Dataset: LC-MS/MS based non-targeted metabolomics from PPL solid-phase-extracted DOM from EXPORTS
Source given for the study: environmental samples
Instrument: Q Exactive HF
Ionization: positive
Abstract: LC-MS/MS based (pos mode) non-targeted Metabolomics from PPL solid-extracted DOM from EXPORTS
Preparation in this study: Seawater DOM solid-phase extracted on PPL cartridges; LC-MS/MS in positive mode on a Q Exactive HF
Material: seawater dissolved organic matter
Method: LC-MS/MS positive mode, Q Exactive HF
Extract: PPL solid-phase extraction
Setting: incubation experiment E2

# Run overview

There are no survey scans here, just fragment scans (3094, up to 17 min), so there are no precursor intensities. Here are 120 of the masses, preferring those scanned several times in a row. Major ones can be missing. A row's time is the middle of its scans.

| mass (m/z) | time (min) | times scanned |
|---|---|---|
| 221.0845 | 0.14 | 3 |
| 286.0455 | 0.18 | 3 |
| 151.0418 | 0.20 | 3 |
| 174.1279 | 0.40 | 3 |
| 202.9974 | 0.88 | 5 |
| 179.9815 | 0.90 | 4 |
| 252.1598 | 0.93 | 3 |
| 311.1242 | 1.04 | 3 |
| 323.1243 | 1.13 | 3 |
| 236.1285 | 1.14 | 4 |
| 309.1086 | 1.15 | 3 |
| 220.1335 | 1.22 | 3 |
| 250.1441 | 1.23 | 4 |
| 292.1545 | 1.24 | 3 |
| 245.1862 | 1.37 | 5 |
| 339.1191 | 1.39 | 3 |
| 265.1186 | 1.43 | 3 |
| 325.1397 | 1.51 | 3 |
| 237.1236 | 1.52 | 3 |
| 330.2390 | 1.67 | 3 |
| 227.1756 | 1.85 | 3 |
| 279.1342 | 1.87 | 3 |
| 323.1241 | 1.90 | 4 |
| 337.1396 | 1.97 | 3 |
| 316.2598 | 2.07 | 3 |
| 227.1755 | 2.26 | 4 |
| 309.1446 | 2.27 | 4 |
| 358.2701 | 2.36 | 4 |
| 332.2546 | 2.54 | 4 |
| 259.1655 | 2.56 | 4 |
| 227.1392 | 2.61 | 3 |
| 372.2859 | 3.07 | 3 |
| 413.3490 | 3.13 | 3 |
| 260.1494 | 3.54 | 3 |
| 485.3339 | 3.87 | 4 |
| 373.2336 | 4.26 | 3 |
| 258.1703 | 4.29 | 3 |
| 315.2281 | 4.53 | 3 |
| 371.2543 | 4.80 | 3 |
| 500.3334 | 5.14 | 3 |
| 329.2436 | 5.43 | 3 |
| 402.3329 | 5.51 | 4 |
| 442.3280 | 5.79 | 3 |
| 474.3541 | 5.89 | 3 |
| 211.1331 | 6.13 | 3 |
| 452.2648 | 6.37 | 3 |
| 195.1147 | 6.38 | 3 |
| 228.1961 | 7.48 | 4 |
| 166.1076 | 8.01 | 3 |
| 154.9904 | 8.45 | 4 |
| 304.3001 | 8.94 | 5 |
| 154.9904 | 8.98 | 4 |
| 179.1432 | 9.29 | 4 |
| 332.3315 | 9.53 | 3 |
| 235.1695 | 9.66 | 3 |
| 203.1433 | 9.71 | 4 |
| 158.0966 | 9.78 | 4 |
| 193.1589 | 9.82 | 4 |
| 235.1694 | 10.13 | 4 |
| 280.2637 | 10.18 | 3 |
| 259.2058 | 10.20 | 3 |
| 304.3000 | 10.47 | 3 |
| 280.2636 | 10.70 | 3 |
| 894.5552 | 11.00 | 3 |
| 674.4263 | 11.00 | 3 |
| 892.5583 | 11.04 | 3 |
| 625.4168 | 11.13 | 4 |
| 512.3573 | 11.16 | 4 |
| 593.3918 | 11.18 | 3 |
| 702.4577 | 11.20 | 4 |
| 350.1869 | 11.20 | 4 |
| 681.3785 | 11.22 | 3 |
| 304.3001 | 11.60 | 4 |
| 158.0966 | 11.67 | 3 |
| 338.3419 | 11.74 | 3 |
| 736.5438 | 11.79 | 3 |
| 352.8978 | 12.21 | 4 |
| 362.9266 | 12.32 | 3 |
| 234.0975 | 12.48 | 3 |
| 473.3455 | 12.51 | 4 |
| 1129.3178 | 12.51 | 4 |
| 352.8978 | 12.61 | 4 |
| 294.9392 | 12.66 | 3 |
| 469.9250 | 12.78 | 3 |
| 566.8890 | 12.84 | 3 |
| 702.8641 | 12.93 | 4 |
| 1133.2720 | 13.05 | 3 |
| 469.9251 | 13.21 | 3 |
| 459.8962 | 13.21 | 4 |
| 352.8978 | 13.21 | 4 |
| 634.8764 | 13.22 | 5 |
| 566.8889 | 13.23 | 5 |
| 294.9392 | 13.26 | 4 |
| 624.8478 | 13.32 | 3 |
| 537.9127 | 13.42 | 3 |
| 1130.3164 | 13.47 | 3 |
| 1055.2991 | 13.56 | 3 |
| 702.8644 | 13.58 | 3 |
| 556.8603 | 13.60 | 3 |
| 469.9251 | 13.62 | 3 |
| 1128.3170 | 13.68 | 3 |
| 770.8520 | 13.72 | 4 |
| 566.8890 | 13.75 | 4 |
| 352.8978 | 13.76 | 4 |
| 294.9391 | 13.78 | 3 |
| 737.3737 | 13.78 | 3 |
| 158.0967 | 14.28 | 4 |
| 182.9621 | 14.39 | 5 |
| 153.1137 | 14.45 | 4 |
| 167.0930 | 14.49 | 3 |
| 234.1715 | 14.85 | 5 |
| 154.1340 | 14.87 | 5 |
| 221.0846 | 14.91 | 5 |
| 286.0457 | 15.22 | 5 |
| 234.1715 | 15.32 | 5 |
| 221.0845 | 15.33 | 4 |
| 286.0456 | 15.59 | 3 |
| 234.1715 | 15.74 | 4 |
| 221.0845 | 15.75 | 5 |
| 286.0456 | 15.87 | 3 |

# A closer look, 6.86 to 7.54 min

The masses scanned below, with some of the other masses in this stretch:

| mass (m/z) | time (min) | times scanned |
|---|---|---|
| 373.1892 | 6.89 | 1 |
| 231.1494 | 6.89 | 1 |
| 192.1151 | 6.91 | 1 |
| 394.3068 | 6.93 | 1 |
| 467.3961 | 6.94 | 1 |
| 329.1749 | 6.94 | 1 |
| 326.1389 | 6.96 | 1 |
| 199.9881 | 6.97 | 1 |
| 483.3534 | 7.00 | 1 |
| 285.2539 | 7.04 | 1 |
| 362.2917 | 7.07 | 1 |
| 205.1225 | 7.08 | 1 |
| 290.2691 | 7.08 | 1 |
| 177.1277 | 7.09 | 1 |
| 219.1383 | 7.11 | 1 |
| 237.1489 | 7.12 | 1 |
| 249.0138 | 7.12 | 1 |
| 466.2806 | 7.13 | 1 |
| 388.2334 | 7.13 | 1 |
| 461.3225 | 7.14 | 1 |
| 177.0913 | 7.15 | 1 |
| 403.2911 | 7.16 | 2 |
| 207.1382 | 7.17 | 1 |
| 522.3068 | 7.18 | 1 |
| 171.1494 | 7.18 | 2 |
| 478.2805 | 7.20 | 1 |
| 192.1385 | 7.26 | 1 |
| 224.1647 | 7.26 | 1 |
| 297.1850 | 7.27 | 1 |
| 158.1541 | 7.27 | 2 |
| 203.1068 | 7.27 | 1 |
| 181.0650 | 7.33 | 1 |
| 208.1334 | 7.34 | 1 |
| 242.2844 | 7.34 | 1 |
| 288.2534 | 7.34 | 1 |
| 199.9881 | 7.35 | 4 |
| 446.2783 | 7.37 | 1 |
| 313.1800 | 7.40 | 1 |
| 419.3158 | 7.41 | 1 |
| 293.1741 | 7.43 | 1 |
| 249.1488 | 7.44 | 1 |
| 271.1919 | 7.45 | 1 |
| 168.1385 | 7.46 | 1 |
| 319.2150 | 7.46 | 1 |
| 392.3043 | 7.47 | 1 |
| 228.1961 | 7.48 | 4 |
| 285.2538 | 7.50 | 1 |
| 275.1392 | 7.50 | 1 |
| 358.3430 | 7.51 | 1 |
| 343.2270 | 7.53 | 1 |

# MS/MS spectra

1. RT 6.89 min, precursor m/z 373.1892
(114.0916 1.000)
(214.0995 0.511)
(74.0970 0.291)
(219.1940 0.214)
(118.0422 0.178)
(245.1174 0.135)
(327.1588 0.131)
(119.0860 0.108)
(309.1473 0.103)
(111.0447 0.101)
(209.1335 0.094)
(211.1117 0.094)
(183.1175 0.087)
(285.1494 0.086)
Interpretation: Small ions: 119.0860 C9H11+, 114.0916 C6H12NO+, 111.0447 C6H7O2+, 74.0970 C4H12N+. No formula scored well. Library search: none.

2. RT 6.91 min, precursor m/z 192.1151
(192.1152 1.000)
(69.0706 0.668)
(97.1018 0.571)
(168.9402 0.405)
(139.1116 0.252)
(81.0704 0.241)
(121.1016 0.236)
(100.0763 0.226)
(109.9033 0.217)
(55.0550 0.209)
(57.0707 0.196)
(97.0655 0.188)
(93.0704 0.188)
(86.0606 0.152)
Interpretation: Small ions: 121.1016 C9H13+, 100.0763 C5H10NO+, 97.1018 C7H13+, 97.0655 C6H9O+, 93.0704 C7H9+, 86.0606 C4H8NO+, 81.0704 C6H9+, 69.0706 C5H9+. No formula scored well. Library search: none.

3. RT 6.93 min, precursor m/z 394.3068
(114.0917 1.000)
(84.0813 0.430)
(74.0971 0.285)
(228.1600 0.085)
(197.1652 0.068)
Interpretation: Ion C22H40N3O3+; neutral C22H39N3O3, RDBE 5; structure open.
Fragment ions:
- 228.1600 C12H22NO3+ (C10H18N2 lost)
- 197.1652 C11H21N2O+ (C11H19NO2 lost)
- 114.0917 C6H12NO+
- 84.0813 C5H10N+
- 74.0971 C4H12N+

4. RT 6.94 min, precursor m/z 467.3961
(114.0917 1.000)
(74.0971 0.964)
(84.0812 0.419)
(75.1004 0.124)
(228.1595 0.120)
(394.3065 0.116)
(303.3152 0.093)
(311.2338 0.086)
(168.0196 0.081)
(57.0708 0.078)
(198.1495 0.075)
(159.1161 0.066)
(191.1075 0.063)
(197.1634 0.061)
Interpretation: Formula candidates: C26H51N4O3+ 0.62. If right, neutral C26H50N4O3, [M+H]+. Assuming C26H51N4O3+: peaks explained: 311.2338 C17H31N2O3+, 228.1595 C12H22NO3+, 198.1495 C11H20NO2+, 191.1075 C12H15O2+, 114.0917 C6H12NO+, 84.0812 C5H10N+, 74.0971 C4H12N+, 57.0708 C4H9+. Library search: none.

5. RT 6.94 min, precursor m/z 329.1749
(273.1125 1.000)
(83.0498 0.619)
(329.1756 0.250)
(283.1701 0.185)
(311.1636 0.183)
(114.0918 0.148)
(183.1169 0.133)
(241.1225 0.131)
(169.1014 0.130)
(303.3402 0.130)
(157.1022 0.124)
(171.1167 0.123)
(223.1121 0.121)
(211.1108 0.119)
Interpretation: Composition C20H25O4+; not identified further.
Fragment ions:
- 329.1756 C20H25O4+ precursor
- 283.1701 C19H23O2+ (CH2O2 lost)
- 273.1125 C16H17O4+ (C4H8 lost)
- 241.1225 C16H17O2+ (C4H8O2 lost)
- 223.1121 C16H15O+ (C4H10O3 lost)
- 183.1169 C14H15+ (C6H10O4 lost)
- 171.1167 C13H15+ (C7H10O4 lost)
- 169.1014 C13H13+ (C7H12O4 lost)
- 157.1022 C12H13+ (C8H12O4 lost)
- 83.0498 C5H7O+

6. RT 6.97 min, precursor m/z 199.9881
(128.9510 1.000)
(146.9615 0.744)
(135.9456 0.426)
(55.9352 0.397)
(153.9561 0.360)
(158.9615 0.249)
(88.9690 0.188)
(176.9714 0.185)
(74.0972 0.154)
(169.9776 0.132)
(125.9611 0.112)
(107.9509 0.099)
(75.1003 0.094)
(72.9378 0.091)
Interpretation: Reads as inorganic or metal-containing ion.

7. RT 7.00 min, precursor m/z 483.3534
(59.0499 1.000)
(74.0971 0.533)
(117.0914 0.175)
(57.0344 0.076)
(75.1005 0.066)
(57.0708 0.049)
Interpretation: [M+H]+ of C24H50O9; probably PPG (8), CC(O)COC(C)COC(C)COC(C)COC(C)COC(C)COC(C)COC(C)CO or a near isomer. Class: Organooxygen compounds.
Fragment ions:
- 117.0914 C6H13O2+
- 59.0499 C3H7O+
- 57.0708 C4H9+
- 57.0344 C3H5O+
Candidates for C24H50O9 [M+H]+, with the chance of each:
- PPG (8), CC(O)COC(C)COC(C)COC(C)COC(C)COC(C)COC(C)COC(C)CO, p=43%
- CC(O)COC(C)COC(C)COC(C)COCC(C)OCC(C)OCC(C)OCC(C)O, p=6%
- other, p=51%

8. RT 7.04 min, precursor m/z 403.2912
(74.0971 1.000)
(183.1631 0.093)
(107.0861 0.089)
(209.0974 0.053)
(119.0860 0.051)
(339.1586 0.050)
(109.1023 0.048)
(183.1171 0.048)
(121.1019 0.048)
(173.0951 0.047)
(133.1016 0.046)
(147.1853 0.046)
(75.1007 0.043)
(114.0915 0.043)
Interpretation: Small ions: 119.0860 C9H11+, 107.0861 C8H11+, 74.0971 C4H12N+. No formula scored well. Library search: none.

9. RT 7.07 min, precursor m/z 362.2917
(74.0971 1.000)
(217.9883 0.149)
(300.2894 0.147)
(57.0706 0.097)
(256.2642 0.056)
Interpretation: Small ions: 74.0971 C4H12N+, 57.0706 C4H9+. No formula scored well. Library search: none.

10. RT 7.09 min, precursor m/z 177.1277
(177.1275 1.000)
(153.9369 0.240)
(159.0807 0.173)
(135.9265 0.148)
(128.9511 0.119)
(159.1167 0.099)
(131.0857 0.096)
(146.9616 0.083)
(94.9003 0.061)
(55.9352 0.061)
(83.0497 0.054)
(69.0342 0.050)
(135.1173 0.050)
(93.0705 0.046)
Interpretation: C12H17O+; most likely C12H16O as [M+H]+. No structure assigned.

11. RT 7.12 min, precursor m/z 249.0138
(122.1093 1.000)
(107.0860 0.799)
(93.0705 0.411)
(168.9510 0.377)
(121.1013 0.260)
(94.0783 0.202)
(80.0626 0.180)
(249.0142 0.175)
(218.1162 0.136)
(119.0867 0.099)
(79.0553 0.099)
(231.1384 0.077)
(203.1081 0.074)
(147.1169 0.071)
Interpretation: No formula scored well. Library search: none.

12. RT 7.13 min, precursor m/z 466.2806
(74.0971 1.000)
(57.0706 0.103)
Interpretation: Small ions: 74.0971 C4H12N+. Formula candidates: C25H40NO7+ 0.39. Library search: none.

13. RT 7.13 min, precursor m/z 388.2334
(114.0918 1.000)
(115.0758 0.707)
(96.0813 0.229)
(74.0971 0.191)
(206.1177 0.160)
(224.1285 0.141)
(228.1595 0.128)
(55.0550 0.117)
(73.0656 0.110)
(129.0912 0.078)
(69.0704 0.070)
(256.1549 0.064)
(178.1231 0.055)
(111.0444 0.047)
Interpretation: C19H34NO7+; most likely C19H33NO7 as [M+H]+. No structure assigned.
Fragment ions:
- 256.1549 C13H22NO4+ (C6H12O3 lost)
- 228.1595 C12H22NO3+ (C7H12O4 lost)
- 224.1285 C12H18NO3+ (C7H16O4 lost)
- 206.1177 C12H16NO2+
- 178.1231 C11H16NO+
- 129.0912 C7H13O2+
- 115.0758 C6H11O2+
- 114.0918 C6H12NO+
- 111.0444 C6H7O2+
- 96.0813 C6H10N+
- 74.0971 C4H12N+
- 73.0656 C4H9O+
- 69.0704 C5H9+
- 55.0550 C4H7+

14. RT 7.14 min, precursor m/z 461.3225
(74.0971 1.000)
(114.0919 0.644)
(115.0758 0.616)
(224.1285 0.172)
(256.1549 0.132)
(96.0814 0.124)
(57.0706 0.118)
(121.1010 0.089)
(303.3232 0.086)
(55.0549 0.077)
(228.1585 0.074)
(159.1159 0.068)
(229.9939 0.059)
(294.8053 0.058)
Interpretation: Formula candidates: C23H45N2O7+ 0.70. Assuming C23H45N2O7+: fragment formulas: 256.1549 C13H22NO4+, 224.1285 C12H18NO3+, 121.1010 C9H13+, 115.0758 C6H11O2+, 114.0919 C6H12NO+, 96.0814 C6H10N+, 74.0971 C4H12N+, 57.0706 C4H9+, 55.0549 C4H7+. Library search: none.

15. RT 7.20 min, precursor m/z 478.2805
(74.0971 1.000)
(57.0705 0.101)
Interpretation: Formula candidates: C26H40NO7+ 0.74. Assuming C26H40NO7+: peaks explained: 74.0971 C4H12N+, 57.0705 C4H9+. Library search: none.

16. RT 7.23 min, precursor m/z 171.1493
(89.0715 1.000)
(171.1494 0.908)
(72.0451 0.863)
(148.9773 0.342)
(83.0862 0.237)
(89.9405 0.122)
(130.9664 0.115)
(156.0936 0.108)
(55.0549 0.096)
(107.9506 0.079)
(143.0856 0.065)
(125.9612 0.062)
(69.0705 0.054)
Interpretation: C9H19N2O+; most likely C9H18N2O as [M+H]+. No structure assigned.
Fragment ions:
- 171.1494 C9H19N2O+ precursor
- 89.0715 C3H9N2O+ (C6H10 lost)
- 83.0862 C6H11+ (C3H8N2O lost)
- 72.0451 C3H6NO+ (C6H13N lost)
- 69.0705 C5H9+ (C4H10N2O lost)
- 55.0549 C4H7+ (C5H12N2O lost)
Candidates for C9H18N2O [M+H]+, with the chance of each:
- 3-Cyclohexyl-1,1-dimethylurea, CN(C)C(=O)NC1CCCCC1, p=49%
- other, p=51%

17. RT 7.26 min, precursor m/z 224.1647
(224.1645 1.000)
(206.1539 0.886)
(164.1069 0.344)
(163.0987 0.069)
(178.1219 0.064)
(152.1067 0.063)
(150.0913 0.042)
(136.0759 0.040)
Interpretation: C13H22NO2+; most likely C13H21NO2 as [M+H]+. No structure assigned.
Fragment ions:
- 224.1645 C13H22NO2+ precursor
- 206.1539 C13H20NO+ (H2O lost)
- 164.1069 C10H14NO+ (C3H8O lost)
- 152.1067 C9H14NO+ (C4H8O lost)
- 150.0913 C9H12NO+ (C4H10O lost)
- 136.0759 C8H10NO+ (C5H12O lost)

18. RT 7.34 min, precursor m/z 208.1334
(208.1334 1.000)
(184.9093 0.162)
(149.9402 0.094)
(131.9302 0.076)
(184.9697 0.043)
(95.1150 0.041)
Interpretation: Reads as inorganic or metal-containing ion. This scan alone may not settle the call.

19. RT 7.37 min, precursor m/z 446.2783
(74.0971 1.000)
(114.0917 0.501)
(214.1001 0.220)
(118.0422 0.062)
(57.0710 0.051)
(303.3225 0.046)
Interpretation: Small ions: 114.0917 C6H12NO+, 74.0971 C4H12N+. No formula scored well. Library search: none.

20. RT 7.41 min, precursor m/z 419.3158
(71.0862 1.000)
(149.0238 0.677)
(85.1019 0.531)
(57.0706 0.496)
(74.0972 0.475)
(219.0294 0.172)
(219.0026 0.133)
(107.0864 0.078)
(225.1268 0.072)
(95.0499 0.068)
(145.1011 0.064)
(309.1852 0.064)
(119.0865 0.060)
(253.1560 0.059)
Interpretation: C26H43O4+; most likely C26H42O4 as [M+H]+. No structure assigned. Class: Benzene and substituted derivatives.
Fragment ions:
- 149.0238 C8H5O3+
- 145.1011 C11H13+
- 119.0865 C9H11+
- 107.0864 C8H11+
- 95.0499 C6H7O+
- 85.1019 C6H13+
- 71.0862 C5H11+
- 57.0706 C4H9+

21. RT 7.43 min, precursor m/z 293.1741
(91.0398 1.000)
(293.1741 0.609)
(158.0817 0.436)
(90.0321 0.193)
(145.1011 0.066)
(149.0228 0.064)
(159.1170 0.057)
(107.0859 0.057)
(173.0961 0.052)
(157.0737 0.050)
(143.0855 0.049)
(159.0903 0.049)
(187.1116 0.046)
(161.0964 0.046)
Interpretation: Small ions: 159.1170 C12H15+, 107.0859 C8H11+. Formula candidates: C16H22N4Na+ 0.08. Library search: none.

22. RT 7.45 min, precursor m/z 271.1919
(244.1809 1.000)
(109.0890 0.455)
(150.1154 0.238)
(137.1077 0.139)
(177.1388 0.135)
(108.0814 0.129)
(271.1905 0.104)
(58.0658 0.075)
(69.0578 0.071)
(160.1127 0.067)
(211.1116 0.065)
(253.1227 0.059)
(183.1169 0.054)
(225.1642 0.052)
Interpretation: Precursor loses HCN to 244.1809. Small ions: 160.1127 C11H14N+, 137.1077 C8H13N2+, 108.0814 C7H10N+. No formula scored well. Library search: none.

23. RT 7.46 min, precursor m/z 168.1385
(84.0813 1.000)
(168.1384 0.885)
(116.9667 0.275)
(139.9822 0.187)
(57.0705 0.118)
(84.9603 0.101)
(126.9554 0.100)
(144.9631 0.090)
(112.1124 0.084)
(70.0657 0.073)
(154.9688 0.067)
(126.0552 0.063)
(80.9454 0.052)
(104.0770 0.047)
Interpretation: C10H18NO+; most likely C10H17NO as [M+H]+. No structure assigned.
Fragment ions:
- 168.1384 C10H18NO+ precursor
- 112.1124 C7H14N+ (C3H4O lost)
- 84.0813 C5H10N+ (C5H8O lost)
- 70.0657 C4H8N+ (C6H10O lost)
- 57.0705 C4H9+ (C6H9NO lost)
Candidates for C10H17NO [M+H]+, with the chance of each:
- N-pent-4-ynylpentanamide, C#CCCCNC(=O)CCCC, p=21%
- 3-methyl-N-pent-4-ynylbutanamide, C#CCCCNC(=O)CC(C)C, p=9%
- other, p=70%

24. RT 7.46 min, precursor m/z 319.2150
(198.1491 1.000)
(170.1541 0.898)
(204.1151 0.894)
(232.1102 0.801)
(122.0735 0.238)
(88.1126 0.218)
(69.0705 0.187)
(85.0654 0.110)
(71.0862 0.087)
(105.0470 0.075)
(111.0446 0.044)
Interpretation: Small ions: 170.1541 C10H20NO+, 88.1126 C5H14N+, 85.0654 C5H9O+, 71.0862 C5H11+, 69.0705 C5H9+. No formula scored well. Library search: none.

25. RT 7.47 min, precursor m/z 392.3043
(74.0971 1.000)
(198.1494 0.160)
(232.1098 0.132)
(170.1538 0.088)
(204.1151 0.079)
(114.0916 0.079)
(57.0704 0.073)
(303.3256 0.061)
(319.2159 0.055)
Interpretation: Small ions: 114.0916 C6H12NO+, 74.0971 C4H12N+, 57.0704 C4H9+. No formula scored well. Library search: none.

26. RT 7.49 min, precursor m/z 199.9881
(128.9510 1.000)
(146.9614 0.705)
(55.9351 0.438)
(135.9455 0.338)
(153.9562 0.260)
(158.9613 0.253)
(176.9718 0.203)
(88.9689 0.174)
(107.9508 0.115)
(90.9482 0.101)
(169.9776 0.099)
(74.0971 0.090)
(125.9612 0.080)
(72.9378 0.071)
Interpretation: Reads as inorganic or metal-containing ion.

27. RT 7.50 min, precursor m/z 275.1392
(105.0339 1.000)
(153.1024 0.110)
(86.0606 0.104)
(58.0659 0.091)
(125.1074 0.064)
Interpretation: Tentative composition C15H19N2O3+.
Fragment ions:
- 153.1024 C8H13N2O+ (C7H6O2 lost)
- 125.1074 C7H13N2+ (C8H6O3 lost)
- 105.0339 C7H5O+ (C8H14N2O2 lost)
- 86.0606 C4H8NO+ (C11H11NO2 lost)
- 58.0659 C3H8N+

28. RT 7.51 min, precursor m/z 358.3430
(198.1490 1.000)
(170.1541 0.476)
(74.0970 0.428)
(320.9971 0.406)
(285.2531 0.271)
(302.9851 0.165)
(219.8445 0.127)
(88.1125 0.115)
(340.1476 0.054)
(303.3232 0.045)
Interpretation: Small ions: 170.1541 C10H20NO+, 88.1125 C5H14N+, 74.0970 C4H12N+. Formula candidates: C20H44N3O2+ 0.10. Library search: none.

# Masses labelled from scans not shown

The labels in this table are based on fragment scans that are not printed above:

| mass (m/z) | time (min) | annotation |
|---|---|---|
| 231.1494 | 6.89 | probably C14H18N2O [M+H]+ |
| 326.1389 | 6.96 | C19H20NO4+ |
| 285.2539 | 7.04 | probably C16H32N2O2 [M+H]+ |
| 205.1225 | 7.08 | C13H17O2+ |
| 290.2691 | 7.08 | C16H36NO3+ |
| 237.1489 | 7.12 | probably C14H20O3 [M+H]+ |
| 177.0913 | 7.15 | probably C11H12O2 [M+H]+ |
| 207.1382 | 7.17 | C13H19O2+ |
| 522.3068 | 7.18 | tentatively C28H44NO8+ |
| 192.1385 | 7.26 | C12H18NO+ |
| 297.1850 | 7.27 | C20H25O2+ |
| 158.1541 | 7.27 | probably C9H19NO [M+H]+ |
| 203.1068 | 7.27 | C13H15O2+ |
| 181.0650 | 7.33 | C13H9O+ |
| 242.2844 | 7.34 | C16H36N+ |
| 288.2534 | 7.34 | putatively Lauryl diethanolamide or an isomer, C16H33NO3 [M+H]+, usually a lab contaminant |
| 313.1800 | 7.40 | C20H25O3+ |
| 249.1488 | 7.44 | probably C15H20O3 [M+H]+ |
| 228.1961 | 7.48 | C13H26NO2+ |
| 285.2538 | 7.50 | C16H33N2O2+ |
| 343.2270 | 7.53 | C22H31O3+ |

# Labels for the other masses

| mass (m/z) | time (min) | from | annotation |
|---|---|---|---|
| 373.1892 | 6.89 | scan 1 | not assigned |
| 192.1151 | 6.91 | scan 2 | not assigned |
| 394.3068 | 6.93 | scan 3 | C22H40N3O3+ |
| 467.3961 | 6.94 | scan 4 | not assigned |
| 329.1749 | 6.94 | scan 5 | C20H25O4+ |
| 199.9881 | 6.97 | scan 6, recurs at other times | probably an inorganic or metal-containing ion (perhaps background, or a peak's tail) |
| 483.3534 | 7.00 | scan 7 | likely PPG (8) or an isomer, C24H50O9 [M+H]+, usually a lab contaminant |
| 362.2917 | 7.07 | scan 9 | not assigned |
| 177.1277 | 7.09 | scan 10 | probably C12H16O [M+H]+ |
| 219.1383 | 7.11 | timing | probably [M+H-H2O]+ of the molecule that gives 237.1489 (C14H20O3) |
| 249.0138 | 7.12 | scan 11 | not assigned |
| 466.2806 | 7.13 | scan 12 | not assigned |
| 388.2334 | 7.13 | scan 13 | probably C19H33NO7 [M+H]+ |
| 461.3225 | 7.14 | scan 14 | not assigned |
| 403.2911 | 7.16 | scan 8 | not assigned |
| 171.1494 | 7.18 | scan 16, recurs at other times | probably C9H18N2O [M+H]+ (perhaps background, or a peak's tail) |
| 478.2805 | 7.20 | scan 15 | not assigned |
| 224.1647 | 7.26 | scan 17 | probably C13H21NO2 [M+H]+ |
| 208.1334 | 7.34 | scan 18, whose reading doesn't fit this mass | not assigned |
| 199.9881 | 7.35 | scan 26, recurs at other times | probably an inorganic or metal-containing ion (perhaps background, or a peak's tail) |
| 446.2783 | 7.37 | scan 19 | not assigned |
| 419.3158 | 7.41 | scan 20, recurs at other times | probably C26H42O4 [M+H]+ (perhaps background, or a peak's tail) |
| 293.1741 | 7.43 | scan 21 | not assigned |
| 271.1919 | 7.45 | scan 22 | not assigned |
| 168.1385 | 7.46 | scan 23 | probably C10H17NO [M+H]+ |
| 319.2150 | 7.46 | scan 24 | not assigned |
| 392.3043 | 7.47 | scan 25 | not assigned |
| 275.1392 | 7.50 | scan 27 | tentatively C15H19N2O3+ |
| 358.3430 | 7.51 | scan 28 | not assigned |

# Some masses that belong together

- At 7.12 min, 2 masses probably come from one molecule, C14H20O3: 237.1489 [M+H]+ and 219.1383 [M+H-H2O]+.